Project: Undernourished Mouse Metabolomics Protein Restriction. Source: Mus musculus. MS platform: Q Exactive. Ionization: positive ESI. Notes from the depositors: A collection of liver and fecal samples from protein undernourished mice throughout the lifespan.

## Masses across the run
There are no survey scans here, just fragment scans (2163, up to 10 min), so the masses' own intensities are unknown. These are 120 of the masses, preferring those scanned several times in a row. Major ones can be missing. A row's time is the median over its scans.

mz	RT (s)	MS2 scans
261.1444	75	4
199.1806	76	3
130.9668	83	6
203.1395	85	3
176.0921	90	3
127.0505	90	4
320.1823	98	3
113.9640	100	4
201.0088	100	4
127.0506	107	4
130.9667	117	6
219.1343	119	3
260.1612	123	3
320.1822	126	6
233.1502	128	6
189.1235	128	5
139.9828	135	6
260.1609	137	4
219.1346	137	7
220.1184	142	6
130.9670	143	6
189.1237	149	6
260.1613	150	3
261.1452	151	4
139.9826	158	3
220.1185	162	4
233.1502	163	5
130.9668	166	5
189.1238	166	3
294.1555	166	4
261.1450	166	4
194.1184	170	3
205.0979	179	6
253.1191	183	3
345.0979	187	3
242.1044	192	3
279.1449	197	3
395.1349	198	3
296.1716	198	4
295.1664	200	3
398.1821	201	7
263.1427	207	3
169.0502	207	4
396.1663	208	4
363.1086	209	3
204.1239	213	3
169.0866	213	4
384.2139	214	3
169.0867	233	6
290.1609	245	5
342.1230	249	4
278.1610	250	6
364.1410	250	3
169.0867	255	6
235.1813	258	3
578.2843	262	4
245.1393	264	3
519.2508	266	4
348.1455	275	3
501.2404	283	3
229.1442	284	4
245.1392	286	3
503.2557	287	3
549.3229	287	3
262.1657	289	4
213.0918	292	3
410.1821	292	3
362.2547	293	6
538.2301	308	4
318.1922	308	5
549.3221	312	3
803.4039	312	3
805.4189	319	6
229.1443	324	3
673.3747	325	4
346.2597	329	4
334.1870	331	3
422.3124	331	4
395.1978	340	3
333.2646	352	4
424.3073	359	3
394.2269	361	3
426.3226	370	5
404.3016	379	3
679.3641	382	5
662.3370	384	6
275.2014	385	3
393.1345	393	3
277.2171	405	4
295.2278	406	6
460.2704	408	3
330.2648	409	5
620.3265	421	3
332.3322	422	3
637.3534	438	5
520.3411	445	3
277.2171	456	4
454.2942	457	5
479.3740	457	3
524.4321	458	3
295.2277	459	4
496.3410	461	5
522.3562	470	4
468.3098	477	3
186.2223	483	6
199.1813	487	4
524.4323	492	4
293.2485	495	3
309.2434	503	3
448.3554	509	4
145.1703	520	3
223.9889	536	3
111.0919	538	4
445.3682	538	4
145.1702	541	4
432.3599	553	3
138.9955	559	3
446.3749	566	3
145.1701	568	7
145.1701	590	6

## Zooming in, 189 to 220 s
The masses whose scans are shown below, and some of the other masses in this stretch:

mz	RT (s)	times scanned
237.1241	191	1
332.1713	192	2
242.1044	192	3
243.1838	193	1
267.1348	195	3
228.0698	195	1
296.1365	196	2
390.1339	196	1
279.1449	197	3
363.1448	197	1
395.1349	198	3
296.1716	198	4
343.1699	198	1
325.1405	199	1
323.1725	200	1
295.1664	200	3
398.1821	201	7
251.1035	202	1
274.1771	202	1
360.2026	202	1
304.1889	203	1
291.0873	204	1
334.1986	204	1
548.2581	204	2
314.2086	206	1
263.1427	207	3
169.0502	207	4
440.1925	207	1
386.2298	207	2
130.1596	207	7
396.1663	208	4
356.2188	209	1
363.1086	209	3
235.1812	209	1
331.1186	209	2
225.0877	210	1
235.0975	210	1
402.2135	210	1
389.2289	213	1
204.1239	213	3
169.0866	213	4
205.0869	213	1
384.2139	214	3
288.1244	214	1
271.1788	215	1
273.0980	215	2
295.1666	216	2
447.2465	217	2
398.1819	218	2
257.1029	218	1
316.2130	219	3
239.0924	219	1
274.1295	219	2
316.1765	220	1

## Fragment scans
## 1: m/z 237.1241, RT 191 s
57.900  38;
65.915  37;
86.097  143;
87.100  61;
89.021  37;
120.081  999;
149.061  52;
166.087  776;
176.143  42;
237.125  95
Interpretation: Ion C12H17N2O3+, likely [M+H]+ of C12H16N2O3; structure open. Class: Carboxylic acids and derivatives.
Annotated peaks:
  86.097 = C5H12N+
  120.081 = C8H10N+
  149.061 = C9H9O2+
  166.087 = C9H12NO2+
  237.125 = precursor
Possible structures for C12H16N2O3 [M+H]+ (probability):
  Ala-phe, CC(N)C(=O)NC(Cc1ccccc1)C(=O)O (30%)
  something else (70%)

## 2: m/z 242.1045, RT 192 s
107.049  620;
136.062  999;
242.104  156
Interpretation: Ion C12H12N5O+, likely [M+H]+ of C12H11N5O; structure open. Class: Imidazopyrimidines.
Annotated peaks:
  107.049 = C7H7O+
  136.062 = C5H6N5+
  242.104 = precursor

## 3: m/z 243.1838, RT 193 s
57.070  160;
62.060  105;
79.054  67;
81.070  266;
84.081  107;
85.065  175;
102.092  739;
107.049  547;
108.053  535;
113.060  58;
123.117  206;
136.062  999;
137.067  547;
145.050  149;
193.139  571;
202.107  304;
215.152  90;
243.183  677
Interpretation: Small ions: 123.117 C9H15+, 84.081 C5H10N+, 81.070 C6H9+, 79.054 C6H7+, 62.060 C2H8NO+, 57.070 C4H9+.

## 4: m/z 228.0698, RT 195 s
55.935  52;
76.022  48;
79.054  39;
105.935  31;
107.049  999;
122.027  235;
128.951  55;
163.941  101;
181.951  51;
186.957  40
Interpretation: Ion C10H14NO3S+, likely [M+H]+ of C10H13NO3S; structure open. Class: Carboxylic acids and derivatives.
Annotated peaks:
  76.022 = C2H6NS+
  107.049 = C7H7O+
  122.027 = C3H8NO2S+

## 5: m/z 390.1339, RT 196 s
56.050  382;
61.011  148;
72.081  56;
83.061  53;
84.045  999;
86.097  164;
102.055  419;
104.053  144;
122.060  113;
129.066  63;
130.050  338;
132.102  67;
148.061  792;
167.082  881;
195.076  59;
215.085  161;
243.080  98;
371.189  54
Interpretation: Composition C15H24N3O7S+; not identified further. Class: Polypeptides.
Annotated peaks:
  56.050 = C3H6N+
  61.011 = C2H5S+
  72.081 = C4H10N+
  83.061 = C4H7N2+
  84.045 = C4H6NO+
  86.097 = C5H12N+
  102.055 = C4H8NO2+
  104.053 = C4H10NS+
  122.060 = C7H8NO+
  129.066 = C5H9N2O2+
  130.050 = C5H8NO3+
  132.102 = C6H14NO2+
  148.061 = C5H10NO4+
  167.082 = C8H11N2O2+
  195.076 = C9H11N2O3+
  215.085 = C9H15N2O2S+
  243.080 = C10H15N2O3S+
Possible structures (probability):
  Glu-Met-Glu, CSCCC(NC(=O)C(N)CCC(=O)O)C(=O)NC(CCC(=O)O)C(=O)O as [M+H-H2O]+ (24%)
  CSCCC(NC(=O)C1CCC(=O)N1)C(=O)NC(CCC(=O)O)C(=O)O as [M+H]+ (in silico) (13%)
  something else (63%)

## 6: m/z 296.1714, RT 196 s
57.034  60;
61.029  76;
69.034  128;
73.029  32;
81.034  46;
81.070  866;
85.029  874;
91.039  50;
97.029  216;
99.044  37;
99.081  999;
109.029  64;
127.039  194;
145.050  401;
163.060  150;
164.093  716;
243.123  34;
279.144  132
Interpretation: Ion C12H26NO7+, likely [M+NH4]+ of C12H22O7; structure open. Class: Organooxygen compounds.
Annotated peaks:
  57.034 = C3H5O+
  61.029 = C2H5O2+
  69.034 = C4H5O+
  81.034 = C5H5O+
  81.070 = C6H9+
  85.029 = C4H5O2+
  91.039 = C3H7O3+
  97.029 = C5H5O2+
  99.081 = C6H11O+
  109.029 = C6H5O2+
  127.039 = C6H7O3+
  145.050 = C6H9O4+
  163.060 = C6H11O5+
  279.144 = C12H23O7+
Possible structures for C12H22O7 [M+NH4]+ (probability):
  OCC1OC(OC2CCCCC2O)C(O)C(O)C1O (in silico) (14%)
  OCC1OC(OC2CCC(O)CC2)C(O)C(O)C1O (10%)
  something else (76%)

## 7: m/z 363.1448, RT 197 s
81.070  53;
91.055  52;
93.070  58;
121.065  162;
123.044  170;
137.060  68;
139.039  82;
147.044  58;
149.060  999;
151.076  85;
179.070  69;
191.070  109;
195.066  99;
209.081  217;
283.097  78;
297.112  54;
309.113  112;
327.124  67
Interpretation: Ion C19H23O7+, likely [M+H]+ of C19H22O7; structure open.
Annotated peaks:
  81.070 = C6H9+
  91.055 = C7H7+
  93.070 = C7H9+
  121.065 = C8H9O+
  123.044 = C7H7O2+
  137.060 = C8H9O2+
  139.039 = C7H7O3+
  147.044 = C9H7O2+
  149.060 = C9H9O2+
  151.076 = C9H11O2+
  179.070 = C10H11O3+
  191.070 = C11H11O3+
  195.066 = C10H11O4+
  209.081 = C11H13O4+
  283.097 = C17H15O4+
  297.112 = C18H17O4+
  309.113 = C19H17O4+
  327.124 = C19H19O5+

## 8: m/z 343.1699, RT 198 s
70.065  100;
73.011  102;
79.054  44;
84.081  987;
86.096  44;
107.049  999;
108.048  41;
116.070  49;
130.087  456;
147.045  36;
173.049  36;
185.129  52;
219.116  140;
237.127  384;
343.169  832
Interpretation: Ion C16H27N2O4S+, likely [M+H]+ of C16H26N2O4S; structure open.
Annotated peaks:
  70.065 = C4H8N+
  73.011 = C3H5S+
  79.054 = C6H7+
  84.081 = C5H10N+
  86.096 = C5H12N+
  107.049 = C7H7O+
  108.048 = C3H10NOS+
  116.070 = C5H10NO2+
  130.087 = C6H12NO2+
  185.129 = C9H17N2O2+
  219.116 = C9H19N2O2S+
  237.127 = C9H21N2O3S+
  343.169 = precursor

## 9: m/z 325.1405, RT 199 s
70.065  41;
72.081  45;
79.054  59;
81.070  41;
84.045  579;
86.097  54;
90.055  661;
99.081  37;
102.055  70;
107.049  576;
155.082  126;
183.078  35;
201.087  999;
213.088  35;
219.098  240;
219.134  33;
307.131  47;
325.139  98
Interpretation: Ion C15H21N2O6+, likely [M+H]+ of C15H20N2O6; structure open. Class: Carboxylic acids and derivatives.
Annotated peaks:
  70.065 = C4H8N+
  72.081 = C4H10N+
  79.054 = C6H7+
  81.070 = C6H9+
  84.045 = C4H6NO+
  86.097 = C5H12N+
  90.055 = C3H8NO2+
  102.055 = C4H8NO2+
  107.049 = C7H7O+
  155.082 = C7H11N2O2+
  201.087 = C8H13N2O4+
  219.098 = C8H15N2O5+
  325.139 = precursor

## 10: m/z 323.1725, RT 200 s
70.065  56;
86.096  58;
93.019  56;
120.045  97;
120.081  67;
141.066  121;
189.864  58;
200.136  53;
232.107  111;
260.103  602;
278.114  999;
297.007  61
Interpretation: Candidate ion formulas, none certain: C15H23N4O4+ 0.66. Top candidate: [M+H]+ of C15H22N4O4. Assuming C15H23N4O4+: fragments: 278.114 C13H16N3O4+, 260.103 C13H14N3O3+, 141.066 C6H9N2O2+, 120.081 C8H10N+, 120.045 C7H6NO+, 86.096 C5H12N+, 70.065 C4H8N+. Losses from the precursor: C2H7N to 278.114.

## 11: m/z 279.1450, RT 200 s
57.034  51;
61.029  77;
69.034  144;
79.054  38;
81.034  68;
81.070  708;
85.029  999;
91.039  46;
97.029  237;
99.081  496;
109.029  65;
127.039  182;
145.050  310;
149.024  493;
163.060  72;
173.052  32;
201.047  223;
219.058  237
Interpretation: Elutes with scan 6, and the two masses fit one molecule, C12H22O7, as [M+NH4]+ there and [M+H]+ here. So this ion is probably C12H23O7+.
Annotated peaks:
  57.034 = C3H5O+
  61.029 = C2H5O2+
  69.034 = C4H5O+
  81.034 = C5H5O+
  81.070 = C6H9+
  85.029 = C4H5O2+
  91.039 = C3H7O3+
  97.029 = C5H5O2+
  99.081 = C6H11O+
  109.029 = C6H5O2+
  127.039 = C6H7O3+
  145.050 = C6H9O4+
  149.024 = C8H5O3+
  163.060 = C6H11O5+
Possible structures for C12H22O7 [M+H]+ (probability):
  OCC1OC(OC2CCC(O)CC2)C(O)C(O)C1O (14%)
  OCC1OC(OC2CCCCC2O)C(O)C(O)C1O (in silico) (9%)
  something else (77%)

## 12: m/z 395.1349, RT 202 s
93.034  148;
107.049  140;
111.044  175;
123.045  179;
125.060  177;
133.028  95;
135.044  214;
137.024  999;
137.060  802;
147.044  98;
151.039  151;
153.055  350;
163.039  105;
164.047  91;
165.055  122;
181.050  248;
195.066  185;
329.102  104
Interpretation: Composition C19H23O9+; not identified further.
Annotated peaks:
  93.034 = C6H5O+
  107.049 = C7H7O+
  111.044 = C6H7O2+
  123.045 = C7H7O2+
  125.060 = C7H9O2+
  133.028 = C8H5O2+
  135.044 = C8H7O2+
  137.024 = C7H5O3+
  137.060 = C8H9O2+
  147.044 = C9H7O2+
  151.039 = C8H7O3+
  153.055 = C8H9O3+
  163.039 = C9H7O3+
  165.055 = C9H9O3+
  181.050 = C9H9O4+
  195.066 = C10H11O4+
  329.102 = C18H17O6+

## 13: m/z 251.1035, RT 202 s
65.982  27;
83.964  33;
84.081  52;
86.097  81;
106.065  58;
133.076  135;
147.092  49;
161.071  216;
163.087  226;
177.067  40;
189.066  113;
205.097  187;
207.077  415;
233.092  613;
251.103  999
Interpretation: Composition C12H15N2O4+; not identified further.
Annotated peaks:
  84.081 = C5H10N+
  106.065 = C7H8N+
  133.076 = C8H9N2+
  147.092 = C9H11N2+
  161.071 = C9H9N2O+
  163.087 = C9H11N2O+
  177.067 = C9H9N2O2+
  189.066 = C10H9N2O2+
  205.097 = C11H13N2O2+
  207.077 = C10H11N2O3+
  233.092 = C12H13N2O3+
  251.103 = precursor

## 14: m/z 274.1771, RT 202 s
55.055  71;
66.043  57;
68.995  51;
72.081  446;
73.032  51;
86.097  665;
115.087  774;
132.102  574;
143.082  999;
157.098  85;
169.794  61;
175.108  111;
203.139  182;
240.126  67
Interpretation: Ion C12H24N3O4+, likely [M+H]+ of C12H23N3O4; structure open.
Annotated peaks:
  55.055 = C4H7+
  72.081 = C4H10N+
  86.097 = C5H12N+
  115.087 = C5H11N2O+
  132.102 = C6H14NO2+
  143.082 = C6H11N2O2+
  157.098 = C7H13N2O2+
  175.108 = C7H15N2O3+
  203.139 = C9H19N2O3+
Possible structures for C12H23N3O4 [M+H]+ (probability):
  Ala-Ala-Leu, CC(C)CC(NC(=O)C(C)NC(=O)C(C)N)C(=O)O (19%)
  Ala-Ala-Ile, CCC(C)C(NC(=O)C(C)NC(=O)C(C)N)C(=O)O (14%)
  something else (67%)

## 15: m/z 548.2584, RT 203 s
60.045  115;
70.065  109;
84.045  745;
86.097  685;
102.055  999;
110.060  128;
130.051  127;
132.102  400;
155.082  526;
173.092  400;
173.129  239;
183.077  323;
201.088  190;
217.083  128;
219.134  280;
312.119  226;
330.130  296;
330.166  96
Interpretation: Ion C22H38N5O11+, likely [M+H]+ of C22H37N5O11; structure open. Class: Polypeptides.
Annotated peaks:
  60.045 = C2H6NO+
  70.065 = C4H8N+
  84.045 = C4H6NO+
  86.097 = C5H12N+
  102.055 = C4H8NO2+
  110.060 = C6H8NO+
  130.051 = C5H8NO3+
  132.102 = C6H14NO2+
  155.082 = C7H11N2O2+
  173.092 = C7H13N2O3+
  173.129 = C8H17N2O2+
  183.077 = C8H11N2O3+
  201.088 = C8H13N2O4+
  217.083 = C8H13N2O5+
  219.134 = C9H19N2O4+
  312.119 = C13H18N3O6+
  330.130 = C13H20N3O7+
  330.166 = C14H24N3O6+
Possible structures for C22H37N5O11 [M+H]+ (probability):
  CC(C)CC(NC(=O)C(CO)NC(=O)C(CCC(=O)O)NC(=O)C(C)NC(=O)C(N)CCC(=O)O)C(=O)O (in silico) (15%)
  something else (85%)

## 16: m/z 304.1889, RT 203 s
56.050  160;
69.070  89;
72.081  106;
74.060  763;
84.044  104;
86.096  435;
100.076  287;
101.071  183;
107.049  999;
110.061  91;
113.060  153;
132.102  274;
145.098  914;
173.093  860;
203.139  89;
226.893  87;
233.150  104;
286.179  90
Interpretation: Ion C13H26N3O5+, likely [M+H]+ of C13H25N3O5; structure open.
Annotated peaks:
  56.050 = C3H6N+
  69.070 = C5H9+
  72.081 = C4H10N+
  74.060 = C3H8NO+
  84.044 = C4H6NO+
  86.096 = C5H12N+
  100.076 = C5H10NO+
  101.071 = C4H9N2O+
  107.049 = C7H7O+
  110.061 = C6H8NO+
  113.060 = C6H9O2+
  132.102 = C6H14NO2+
  145.098 = C6H13N2O2+
  173.093 = C7H13N2O3+
  203.139 = C9H19N2O3+
  233.150 = C10H21N2O4+

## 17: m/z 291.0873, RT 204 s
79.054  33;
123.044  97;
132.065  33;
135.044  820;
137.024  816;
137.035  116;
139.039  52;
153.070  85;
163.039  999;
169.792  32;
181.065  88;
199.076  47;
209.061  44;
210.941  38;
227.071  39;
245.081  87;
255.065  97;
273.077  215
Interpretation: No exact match. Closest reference: butein, O=C(C=Cc1ccc(O)c(O)c1)c1ccc(O)cc1O ([M+H]+ 273.0757), shifted by +18.0106 (+H2O). That gives C15H15O6+. Suggests water added: a hydrated form, or a less dehydrated ion of the same compound. The formula is firmer than the structure.
Annotated peaks:
  79.054 = C6H7+
  123.044 = C7H7O2+
  135.044 = C8H7O2+
  137.024 = C7H5O3+
  139.039 = C7H7O3+
  153.070 = C12H9+
  163.039 = C9H7O3+
  181.065 = C13H9O+
  199.076 = C13H11O2+
  209.061 = C14H9O2+
  227.071 = C14H11O3+
  245.081 = C14H13O4+
  255.065 = C15H11O4+
  273.077 = C15H13O5+

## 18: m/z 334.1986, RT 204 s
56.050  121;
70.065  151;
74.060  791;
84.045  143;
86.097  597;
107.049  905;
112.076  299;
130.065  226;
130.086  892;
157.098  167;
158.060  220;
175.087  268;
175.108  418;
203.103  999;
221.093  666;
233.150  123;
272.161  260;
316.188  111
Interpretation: Ion C14H28N3O6+, likely [M+H]+ of C14H27N3O6; structure open.
Annotated peaks:
  56.050 = C3H6N+
  70.065 = C4H8N+
  74.060 = C3H8NO+
  84.045 = C4H6NO+
  86.097 = C5H12N+
  107.049 = C7H7O+
  112.076 = C6H10NO+
  130.065 = C9H8N+
  130.086 = C6H12NO2+
  157.098 = C7H13N2O2+
  158.060 = C10H8NO+
  175.087 = C10H11N2O+
  175.108 = C7H15N2O3+
  203.103 = C8H15N2O4+
  221.093 = C11H13N2O3+
  233.150 = C10H21N2O4+
  272.161 = C12H22N3O4+
  316.188 = C14H26N3O5+

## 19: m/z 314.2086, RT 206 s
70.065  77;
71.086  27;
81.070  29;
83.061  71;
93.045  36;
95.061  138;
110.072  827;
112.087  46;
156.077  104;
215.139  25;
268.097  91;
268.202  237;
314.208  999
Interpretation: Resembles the [M+H]+ spectrum of a known compound (CCCCCC(CC)NC(Cc1cnc[nH]1)C(=O)O, m/z 268.2020); the precursor differs by +CH2O2. Likely C15H27N3O4, observed as [M+H]+. The link is tentative.
Annotated peaks:
  71.086 = C5H11+
  83.061 = C4H7N2+
  93.045 = C5H5N2+
  95.061 = C5H7N2+
  110.072 = C5H8N3+
  112.087 = C5H10N3+
  156.077 = C6H10N3O2+
  268.202 = C14H26N3O2+
  314.208 = precursor

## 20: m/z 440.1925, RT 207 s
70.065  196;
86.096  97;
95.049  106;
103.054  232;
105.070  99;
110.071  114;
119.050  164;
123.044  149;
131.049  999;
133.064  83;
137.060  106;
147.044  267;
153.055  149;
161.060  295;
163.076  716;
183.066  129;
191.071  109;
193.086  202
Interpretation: Ion C21H30NO9+, likely [M+NH4]+ of C21H26O9; structure open.
Annotated peaks:
  95.049 = C6H7O+
  103.054 = C8H7+
  105.070 = C8H9+
  119.050 = C8H7O+
  123.044 = C7H7O2+
  131.049 = C9H7O+
  133.064 = C9H9O+
  137.060 = C8H9O2+
  147.044 = C9H7O2+
  153.055 = C8H9O3+
  161.060 = C10H9O2+
  163.076 = C10H11O2+
  183.066 = C9H11O4+
  191.071 = C11H11O3+
  193.086 = C11H13O3+

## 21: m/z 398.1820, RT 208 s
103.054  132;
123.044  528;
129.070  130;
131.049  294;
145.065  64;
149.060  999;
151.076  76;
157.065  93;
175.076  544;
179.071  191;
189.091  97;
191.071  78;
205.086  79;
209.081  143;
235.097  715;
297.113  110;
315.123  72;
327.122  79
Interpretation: Ion C19H28NO8+, likely [M+NH4]+ of C19H24O8; structure open.
Annotated peaks:
  103.054 = C8H7+
  123.044 = C7H7O2+
  129.070 = C10H9+
  131.049 = C9H7O+
  145.065 = C10H9O+
  149.060 = C9H9O2+
  151.076 = C9H11O2+
  157.065 = C11H9O+
  175.076 = C11H11O2+
  179.071 = C10H11O3+
  189.091 = C12H13O2+
  191.071 = C11H11O3+
  205.086 = C12H13O3+
  209.081 = C11H13O4+
  235.097 = C13H15O4+
  297.113 = C18H17O4+
  315.123 = C18H19O5+

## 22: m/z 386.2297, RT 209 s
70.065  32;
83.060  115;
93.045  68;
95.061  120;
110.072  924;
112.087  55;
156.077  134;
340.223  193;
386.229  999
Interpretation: Tentative composition C18H32N3O6+. Class: Carboxylic acids and derivatives.
Annotated peaks:
  83.060 = C4H7N2+
  93.045 = C5H5N2+
  95.061 = C5H7N2+
  110.072 = C5H8N3+
  112.087 = C5H10N3+
  156.077 = C6H10N3O2+
  340.223 = C17H30N3O4+
  386.229 = precursor

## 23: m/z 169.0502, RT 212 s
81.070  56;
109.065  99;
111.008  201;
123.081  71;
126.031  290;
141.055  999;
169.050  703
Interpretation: Tentatively 2,6-Dimethoxyquinone, COC1=CC(=O)C=C(OC)C1=O (C8H8O4, [M+H]+). Class: Organooxygen compounds.
Annotated peaks:
  81.070 = C6H9+
  111.008 = C5H3O3+
  126.031 = C6H6O3+•
  141.055 = C7H9O3+
  169.050 = precursor
Possible structures for C8H8O4 [M+H]+ (probability):
  2,6-Dimethoxyquinone, COC1=CC(=O)C=C(OC)C1=O (69%)
  2,5-Dimethoxy-1,4-benzoquinone, COC1=CC(=O)C(OC)=CC1=O (8%)
  4,5-dimethoxycyclohexa-3,5-diene-1,2-dione, COC1=CC(=O)C(=O)C=C1OC (7%)
  3,5-dimethoxycyclohexa-3,5-diene-1,2-dione, COC1=CC(=O)C(=O)C(OC)=C1 (3%)
  something else (13%)

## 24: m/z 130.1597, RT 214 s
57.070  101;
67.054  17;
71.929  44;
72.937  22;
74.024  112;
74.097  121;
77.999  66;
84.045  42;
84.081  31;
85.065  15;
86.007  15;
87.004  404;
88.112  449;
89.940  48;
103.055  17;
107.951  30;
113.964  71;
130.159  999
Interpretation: Composition C8H20N+; not identified further.

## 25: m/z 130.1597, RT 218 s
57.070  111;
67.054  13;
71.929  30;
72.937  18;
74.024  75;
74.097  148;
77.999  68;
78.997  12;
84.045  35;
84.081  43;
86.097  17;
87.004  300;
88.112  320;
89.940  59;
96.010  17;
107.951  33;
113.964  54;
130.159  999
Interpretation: Composition C8H20N+; not identified further.

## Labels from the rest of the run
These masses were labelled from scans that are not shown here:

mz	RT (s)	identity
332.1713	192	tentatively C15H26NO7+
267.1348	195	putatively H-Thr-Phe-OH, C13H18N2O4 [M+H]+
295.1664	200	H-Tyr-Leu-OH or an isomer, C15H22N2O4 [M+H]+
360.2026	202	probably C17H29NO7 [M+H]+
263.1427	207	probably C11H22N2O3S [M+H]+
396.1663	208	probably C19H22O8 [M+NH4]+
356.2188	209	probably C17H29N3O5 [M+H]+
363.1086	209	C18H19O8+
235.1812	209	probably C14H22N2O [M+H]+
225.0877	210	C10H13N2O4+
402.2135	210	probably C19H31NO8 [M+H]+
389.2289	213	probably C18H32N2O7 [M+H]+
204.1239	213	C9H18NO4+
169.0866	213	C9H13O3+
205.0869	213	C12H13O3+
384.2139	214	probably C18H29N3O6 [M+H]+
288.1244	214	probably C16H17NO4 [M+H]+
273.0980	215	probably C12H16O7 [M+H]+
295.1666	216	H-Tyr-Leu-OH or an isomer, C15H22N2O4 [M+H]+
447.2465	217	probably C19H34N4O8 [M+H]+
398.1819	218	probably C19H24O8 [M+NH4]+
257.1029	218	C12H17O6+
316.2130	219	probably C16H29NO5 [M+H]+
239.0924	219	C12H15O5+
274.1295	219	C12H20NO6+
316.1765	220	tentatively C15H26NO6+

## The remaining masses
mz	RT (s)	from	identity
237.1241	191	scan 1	probably C12H16N2O3 [M+H]+
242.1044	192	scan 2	probably C12H11N5O [M+H]+
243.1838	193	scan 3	not assigned
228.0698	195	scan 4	probably C10H13NO3S [M+H]+
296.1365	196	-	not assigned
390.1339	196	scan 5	C15H24N3O7S+
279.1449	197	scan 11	probably C12H22O7 [M+H]+
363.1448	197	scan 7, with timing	probably [M+H-H2O]+ of the molecule that gives 398.1821 (C19H24O8)
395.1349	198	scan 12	C19H23O9+
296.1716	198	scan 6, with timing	probably [M+NH4]+ of the molecule that gives 279.1449 (C12H22O7)
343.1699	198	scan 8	probably C16H26N2O4S [M+H]+
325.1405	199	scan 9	probably C15H20N2O6 [M+H]+
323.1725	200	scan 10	not assigned
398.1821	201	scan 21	probably C19H24O8 [M+NH4]+
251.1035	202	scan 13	C12H15N2O4+
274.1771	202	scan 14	probably C12H23N3O4 [M+H]+
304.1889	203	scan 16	probably C13H25N3O5 [M+H]+
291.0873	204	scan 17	C15H15O6+
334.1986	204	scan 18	probably C14H27N3O6 [M+H]+
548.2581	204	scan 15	probably C22H37N5O11 [M+H]+
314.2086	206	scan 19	probably C15H27N3O4 [M+H]+
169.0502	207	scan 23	tentatively 2,6-Dimethoxyquinone, C8H8O4 [M+H]+
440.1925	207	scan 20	probably C21H26O9 [M+NH4]+
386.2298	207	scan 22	tentatively C18H32N3O6+
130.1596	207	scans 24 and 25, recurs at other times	probably C8H20N+ (perhaps background, or a peak's tail)
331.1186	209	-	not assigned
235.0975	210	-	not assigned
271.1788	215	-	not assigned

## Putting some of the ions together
- At 197 s, 2 masses probably come from one molecule, C12H22O7: 279.1449 [M+H]+ and 296.1716 [M+NH4]+.
- At 201 s, 2 masses probably come from one molecule, C19H24O8: 398.1821 [M+NH4]+ and 363.1448 [M+H-H2O]+.